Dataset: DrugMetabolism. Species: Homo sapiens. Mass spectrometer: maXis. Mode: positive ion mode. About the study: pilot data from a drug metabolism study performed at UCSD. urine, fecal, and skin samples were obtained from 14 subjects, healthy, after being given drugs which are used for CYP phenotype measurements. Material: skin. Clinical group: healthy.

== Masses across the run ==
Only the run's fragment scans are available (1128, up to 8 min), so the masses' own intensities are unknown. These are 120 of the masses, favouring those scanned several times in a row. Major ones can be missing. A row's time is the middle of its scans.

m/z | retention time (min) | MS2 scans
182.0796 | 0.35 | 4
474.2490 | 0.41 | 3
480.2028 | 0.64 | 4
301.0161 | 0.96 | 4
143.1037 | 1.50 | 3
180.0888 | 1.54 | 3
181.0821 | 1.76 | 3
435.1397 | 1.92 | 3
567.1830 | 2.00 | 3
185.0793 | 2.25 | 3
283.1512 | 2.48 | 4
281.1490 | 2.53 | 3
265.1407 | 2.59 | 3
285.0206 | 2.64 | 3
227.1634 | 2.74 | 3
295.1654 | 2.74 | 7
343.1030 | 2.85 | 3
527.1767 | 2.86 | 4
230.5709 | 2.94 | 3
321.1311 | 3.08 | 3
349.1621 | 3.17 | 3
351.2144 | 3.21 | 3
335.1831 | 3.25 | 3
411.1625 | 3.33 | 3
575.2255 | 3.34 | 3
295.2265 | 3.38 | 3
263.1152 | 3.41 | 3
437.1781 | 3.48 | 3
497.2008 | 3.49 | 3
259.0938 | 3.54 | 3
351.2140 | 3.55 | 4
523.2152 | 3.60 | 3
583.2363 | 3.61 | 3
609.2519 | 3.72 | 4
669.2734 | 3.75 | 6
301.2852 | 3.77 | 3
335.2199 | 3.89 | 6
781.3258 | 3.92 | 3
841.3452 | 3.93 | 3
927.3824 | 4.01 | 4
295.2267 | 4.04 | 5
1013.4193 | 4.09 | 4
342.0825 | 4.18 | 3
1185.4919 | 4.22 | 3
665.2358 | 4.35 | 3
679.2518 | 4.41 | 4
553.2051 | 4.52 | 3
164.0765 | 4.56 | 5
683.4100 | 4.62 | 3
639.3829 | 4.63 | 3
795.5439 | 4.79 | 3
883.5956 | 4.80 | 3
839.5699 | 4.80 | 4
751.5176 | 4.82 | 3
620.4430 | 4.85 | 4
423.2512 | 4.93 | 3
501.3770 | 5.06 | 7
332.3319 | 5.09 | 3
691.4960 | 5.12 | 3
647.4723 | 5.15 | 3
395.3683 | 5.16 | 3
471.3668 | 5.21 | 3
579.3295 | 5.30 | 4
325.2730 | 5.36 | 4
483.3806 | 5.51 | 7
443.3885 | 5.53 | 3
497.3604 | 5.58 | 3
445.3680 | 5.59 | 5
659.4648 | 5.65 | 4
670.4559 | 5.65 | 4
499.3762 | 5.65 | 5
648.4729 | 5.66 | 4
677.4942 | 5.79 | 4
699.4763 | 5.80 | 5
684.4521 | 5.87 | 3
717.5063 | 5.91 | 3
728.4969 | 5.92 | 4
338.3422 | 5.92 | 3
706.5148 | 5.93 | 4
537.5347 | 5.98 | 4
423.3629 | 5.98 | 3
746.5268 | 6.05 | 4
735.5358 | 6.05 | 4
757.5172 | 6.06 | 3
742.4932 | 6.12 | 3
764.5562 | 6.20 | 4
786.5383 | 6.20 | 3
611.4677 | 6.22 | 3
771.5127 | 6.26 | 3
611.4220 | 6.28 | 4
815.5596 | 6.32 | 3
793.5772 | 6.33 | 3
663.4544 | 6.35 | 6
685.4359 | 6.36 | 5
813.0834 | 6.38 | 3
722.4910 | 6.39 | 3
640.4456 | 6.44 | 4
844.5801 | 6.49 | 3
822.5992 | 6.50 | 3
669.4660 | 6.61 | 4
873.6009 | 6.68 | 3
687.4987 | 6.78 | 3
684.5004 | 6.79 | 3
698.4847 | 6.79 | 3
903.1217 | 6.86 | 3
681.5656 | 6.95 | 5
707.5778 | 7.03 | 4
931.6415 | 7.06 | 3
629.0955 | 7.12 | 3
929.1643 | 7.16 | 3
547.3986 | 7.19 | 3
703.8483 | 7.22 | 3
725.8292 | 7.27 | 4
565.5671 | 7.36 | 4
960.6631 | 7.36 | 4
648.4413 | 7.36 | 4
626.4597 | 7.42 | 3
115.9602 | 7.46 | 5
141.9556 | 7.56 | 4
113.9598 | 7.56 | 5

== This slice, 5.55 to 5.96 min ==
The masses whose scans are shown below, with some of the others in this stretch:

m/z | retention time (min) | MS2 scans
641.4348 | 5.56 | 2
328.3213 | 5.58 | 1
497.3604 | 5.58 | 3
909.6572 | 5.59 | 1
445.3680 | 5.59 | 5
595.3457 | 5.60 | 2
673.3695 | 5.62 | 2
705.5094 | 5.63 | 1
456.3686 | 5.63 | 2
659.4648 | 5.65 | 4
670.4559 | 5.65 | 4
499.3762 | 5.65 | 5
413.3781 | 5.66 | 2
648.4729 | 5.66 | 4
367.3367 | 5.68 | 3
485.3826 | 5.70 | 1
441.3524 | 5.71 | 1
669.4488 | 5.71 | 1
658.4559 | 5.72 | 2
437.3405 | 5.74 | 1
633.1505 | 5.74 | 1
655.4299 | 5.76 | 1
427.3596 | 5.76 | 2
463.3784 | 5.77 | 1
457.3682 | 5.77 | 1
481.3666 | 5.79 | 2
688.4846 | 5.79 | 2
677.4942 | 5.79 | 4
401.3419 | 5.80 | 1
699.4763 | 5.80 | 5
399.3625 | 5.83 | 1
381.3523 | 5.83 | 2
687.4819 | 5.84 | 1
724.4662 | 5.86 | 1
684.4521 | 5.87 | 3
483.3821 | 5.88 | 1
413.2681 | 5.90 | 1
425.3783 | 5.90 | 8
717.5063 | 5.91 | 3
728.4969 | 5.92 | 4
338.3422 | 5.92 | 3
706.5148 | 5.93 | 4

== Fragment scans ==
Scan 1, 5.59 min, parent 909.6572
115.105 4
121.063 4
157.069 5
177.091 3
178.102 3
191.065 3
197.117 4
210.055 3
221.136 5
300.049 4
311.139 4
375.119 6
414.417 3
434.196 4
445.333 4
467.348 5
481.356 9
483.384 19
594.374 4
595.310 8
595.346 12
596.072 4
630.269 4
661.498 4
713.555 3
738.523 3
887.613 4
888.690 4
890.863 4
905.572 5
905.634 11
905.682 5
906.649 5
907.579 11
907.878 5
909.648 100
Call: Ion formula probably C46H94NaO15+. This ion alone may not settle the call.

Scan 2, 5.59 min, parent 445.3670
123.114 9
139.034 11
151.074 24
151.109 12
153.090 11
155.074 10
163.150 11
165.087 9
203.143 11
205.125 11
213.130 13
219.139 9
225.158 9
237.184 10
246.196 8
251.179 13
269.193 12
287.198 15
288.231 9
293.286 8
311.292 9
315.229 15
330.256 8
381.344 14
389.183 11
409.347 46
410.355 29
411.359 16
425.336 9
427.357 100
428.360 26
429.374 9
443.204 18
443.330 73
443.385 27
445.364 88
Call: Ion formula probably C29H49O3+.

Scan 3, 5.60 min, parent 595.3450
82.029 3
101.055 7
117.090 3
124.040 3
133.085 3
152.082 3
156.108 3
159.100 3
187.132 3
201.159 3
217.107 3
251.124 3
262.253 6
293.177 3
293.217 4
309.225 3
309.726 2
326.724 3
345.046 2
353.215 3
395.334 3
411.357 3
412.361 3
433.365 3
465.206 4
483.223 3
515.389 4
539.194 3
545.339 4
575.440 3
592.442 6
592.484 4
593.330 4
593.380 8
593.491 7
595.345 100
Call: Ion formula probably C30H52NaO10+. This ion alone may not settle the call.

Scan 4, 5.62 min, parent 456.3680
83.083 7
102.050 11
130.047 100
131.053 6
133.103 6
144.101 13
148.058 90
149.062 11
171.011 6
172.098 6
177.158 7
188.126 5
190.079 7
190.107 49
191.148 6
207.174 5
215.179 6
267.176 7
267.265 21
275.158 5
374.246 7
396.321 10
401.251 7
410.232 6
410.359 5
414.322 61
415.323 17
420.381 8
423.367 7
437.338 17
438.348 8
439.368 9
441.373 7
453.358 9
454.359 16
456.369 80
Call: Likely formula C26H49NO5 ([M+H]+, ion C26H50NO5+).

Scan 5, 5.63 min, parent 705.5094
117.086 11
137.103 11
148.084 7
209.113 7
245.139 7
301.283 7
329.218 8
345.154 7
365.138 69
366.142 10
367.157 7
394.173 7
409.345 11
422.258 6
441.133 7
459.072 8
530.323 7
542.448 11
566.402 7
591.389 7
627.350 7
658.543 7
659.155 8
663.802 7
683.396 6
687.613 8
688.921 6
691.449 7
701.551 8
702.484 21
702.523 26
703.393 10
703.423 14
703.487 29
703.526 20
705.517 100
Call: Ion formula probably C36H74NaO11+. This ion alone may not settle the call.

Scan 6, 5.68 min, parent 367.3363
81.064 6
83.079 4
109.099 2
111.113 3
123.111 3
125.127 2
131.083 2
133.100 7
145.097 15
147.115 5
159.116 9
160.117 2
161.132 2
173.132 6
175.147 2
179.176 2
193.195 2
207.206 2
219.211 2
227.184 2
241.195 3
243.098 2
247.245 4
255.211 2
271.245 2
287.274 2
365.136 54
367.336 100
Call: Ion formula probably C27H43+.

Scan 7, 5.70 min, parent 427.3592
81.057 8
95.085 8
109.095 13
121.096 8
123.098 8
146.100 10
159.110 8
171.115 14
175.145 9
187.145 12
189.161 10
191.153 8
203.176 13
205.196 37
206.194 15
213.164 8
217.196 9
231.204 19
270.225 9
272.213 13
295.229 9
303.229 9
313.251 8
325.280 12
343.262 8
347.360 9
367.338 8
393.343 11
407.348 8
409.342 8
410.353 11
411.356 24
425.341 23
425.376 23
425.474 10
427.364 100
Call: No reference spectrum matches. Ranked ion formulas (unconfirmed): C29H47O2+, score 0.29. Precursor loses HF to 407.348, C2H4O2 to 367.338. By mass alone: 95.085 C7H11+.

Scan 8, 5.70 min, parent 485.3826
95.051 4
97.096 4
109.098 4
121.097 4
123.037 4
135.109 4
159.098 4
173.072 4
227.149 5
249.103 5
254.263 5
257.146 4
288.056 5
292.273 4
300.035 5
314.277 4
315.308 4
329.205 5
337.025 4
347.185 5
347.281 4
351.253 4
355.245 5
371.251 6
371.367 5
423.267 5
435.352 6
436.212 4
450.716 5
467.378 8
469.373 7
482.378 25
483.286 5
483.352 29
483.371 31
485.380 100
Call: Ion formula C26H54NaO6+; adduct and structure open. This ion alone may not settle the call.

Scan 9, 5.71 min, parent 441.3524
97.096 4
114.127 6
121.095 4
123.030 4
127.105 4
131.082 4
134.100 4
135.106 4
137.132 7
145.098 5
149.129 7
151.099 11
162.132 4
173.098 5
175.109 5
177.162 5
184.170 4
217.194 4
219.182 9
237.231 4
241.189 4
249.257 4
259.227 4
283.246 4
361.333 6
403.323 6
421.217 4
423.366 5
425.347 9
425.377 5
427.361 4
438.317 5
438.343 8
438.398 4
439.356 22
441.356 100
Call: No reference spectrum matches. No confident formula. By mass alone: 121.095 C4H13N2O2+, 114.127 C7H16N+.

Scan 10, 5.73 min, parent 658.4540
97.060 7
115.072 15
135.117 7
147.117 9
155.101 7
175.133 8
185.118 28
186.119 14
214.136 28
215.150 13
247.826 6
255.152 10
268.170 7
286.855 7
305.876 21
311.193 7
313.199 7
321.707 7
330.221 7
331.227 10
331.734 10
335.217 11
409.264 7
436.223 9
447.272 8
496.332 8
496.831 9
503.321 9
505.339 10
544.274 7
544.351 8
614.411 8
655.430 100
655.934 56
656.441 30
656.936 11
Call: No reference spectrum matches. No confident formula. By mass alone: 147.117 C11H15+, 135.117 C10H15+.

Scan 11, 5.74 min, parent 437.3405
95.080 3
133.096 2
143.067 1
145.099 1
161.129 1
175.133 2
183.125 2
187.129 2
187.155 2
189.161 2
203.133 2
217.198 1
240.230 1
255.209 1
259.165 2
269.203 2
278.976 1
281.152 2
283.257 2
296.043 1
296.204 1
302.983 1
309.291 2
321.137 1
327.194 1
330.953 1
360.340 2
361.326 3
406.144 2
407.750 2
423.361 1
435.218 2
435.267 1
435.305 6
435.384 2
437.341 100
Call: Ion formula probably C30H45O2+. This scan alone may not settle the call.

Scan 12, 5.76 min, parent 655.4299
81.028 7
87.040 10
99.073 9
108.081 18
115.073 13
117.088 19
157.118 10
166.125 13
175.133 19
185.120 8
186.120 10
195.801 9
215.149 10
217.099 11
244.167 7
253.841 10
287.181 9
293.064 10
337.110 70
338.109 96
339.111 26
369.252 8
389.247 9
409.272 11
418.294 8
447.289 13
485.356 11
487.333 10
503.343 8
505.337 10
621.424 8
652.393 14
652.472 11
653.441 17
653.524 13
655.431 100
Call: Ion formula probably C36H65KNaO6+. This ion alone may not settle the call.

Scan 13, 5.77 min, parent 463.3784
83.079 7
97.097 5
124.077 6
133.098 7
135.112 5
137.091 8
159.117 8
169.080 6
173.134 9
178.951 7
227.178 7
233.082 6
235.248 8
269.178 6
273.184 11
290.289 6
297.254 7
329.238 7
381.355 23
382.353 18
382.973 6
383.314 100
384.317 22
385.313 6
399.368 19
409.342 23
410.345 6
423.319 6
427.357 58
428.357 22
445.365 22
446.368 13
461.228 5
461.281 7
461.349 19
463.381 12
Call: Ion formula probably C29H51O4+. This scan alone may not settle the call. Estimated probability 0.86.
Annotated peaks: m/z 463.381 C29H51O4+ precursor; m/z 445.365 C29H49O3+; m/z 427.357 C29H47O2+; m/z 409.342 C29H45O+; m/z 383.314 C23H43O4+; m/z 227.178 C17H23+; m/z 173.134 C13H17+; m/z 159.117 C12H15+

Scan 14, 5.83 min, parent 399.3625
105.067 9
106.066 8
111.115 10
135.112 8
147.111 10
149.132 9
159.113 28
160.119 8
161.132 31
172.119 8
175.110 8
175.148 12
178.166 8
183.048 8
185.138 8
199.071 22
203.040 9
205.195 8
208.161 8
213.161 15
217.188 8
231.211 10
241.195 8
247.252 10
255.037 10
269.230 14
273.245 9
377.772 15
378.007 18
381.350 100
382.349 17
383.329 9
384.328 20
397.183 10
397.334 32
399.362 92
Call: Ion formula C28H47O+; adduct and structure open.

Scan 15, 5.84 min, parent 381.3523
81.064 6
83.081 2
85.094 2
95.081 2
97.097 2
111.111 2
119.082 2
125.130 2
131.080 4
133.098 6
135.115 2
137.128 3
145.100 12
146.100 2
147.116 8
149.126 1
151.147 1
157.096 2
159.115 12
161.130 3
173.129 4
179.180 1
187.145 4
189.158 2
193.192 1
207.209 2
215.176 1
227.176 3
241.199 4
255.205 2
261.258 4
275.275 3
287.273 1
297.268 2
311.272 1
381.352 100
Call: Ion formula C28H45+; adduct and structure open.

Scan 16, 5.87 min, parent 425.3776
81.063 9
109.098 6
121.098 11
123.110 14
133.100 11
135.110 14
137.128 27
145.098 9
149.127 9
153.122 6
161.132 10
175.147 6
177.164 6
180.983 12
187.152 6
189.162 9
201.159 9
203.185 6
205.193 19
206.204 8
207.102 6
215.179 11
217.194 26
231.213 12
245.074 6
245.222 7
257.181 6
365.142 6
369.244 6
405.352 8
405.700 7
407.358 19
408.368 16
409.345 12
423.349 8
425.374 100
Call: Ion formula probably C30H49O+.

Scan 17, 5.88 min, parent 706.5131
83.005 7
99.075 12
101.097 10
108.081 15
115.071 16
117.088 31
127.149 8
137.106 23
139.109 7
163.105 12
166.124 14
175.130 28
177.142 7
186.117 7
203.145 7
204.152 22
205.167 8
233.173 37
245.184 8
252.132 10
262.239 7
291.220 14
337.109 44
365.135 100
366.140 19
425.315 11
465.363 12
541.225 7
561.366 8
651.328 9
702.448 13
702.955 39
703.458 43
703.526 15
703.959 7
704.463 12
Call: Ion formula probably C41H73NO6P+. This ion alone may not settle the call.

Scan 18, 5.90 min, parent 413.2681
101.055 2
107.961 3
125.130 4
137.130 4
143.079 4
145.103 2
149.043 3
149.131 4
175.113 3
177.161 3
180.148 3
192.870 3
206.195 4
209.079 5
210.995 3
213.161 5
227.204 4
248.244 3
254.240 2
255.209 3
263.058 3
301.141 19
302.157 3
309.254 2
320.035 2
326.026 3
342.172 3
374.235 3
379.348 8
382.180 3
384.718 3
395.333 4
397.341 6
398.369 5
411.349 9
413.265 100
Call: Ion formula probably C24H38NaO4+. This scan alone may not settle the call.

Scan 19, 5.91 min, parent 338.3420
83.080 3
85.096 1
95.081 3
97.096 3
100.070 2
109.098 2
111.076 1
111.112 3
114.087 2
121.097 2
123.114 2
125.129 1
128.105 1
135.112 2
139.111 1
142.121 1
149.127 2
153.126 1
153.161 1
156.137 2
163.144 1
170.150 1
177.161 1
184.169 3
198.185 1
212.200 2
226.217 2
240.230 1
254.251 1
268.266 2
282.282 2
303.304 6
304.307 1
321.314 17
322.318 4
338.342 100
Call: A weak lead: FA 22:1 amide, C22H43NO, [M+H]+. This scan alone may not settle the call. Estimated probability 0.63.
Annotated peaks: m/z 338.342 C22H44NO+ precursor; m/z 321.314 C22H41O+; m/z 303.304 C22H39+; m/z 240.230 C15H30NO+; m/z 226.217 C14H28NO+; m/z 212.200 C13H26NO+; m/z 198.185 C12H24NO+; m/z 184.169 C11H22NO+; m/z 156.137 C9H18NO+; m/z 153.126 C10H17O+; m/z 142.121 C8H16NO+; m/z 139.111 C9H15O+

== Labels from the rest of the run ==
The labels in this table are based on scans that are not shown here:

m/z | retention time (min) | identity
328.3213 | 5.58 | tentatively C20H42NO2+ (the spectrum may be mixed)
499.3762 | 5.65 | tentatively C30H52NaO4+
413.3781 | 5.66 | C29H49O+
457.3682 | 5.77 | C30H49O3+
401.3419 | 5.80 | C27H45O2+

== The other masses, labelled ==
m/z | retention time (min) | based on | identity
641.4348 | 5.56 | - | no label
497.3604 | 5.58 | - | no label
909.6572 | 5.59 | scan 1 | tentatively C46H94NaO15+
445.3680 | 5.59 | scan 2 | tentatively C29H49O3+
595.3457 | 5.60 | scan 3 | tentatively C30H52NaO10+
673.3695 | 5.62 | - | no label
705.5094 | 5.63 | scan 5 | tentatively C36H74NaO11+
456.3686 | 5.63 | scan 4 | probably C26H49NO5 [M+H]+
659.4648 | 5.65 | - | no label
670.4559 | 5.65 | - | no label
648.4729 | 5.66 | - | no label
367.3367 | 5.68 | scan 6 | tentatively C27H43+
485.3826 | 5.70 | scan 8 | probably C26H54NaO6+
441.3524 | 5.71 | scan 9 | no label
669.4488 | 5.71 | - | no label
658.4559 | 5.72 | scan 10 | no label
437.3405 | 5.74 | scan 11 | tentatively C30H45O2+
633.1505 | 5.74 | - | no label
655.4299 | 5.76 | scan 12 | tentatively C36H65KNaO6+
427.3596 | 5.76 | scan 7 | no label
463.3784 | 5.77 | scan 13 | tentatively C29H51O4+
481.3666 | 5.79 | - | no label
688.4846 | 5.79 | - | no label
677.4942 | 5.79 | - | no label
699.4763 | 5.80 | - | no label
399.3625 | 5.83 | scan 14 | probably C28H47O+
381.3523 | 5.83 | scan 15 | probably C28H45+
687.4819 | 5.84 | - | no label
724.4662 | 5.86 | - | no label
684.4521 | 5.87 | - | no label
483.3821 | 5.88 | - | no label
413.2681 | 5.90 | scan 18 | tentatively C24H38NaO4+
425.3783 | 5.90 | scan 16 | tentatively C30H49O+
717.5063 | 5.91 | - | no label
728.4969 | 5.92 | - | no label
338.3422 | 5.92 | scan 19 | tentatively FA 22:1 amide, C22H43NO [M+H]+, usually a lab contaminant
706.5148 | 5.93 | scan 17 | tentatively C41H73NO6P+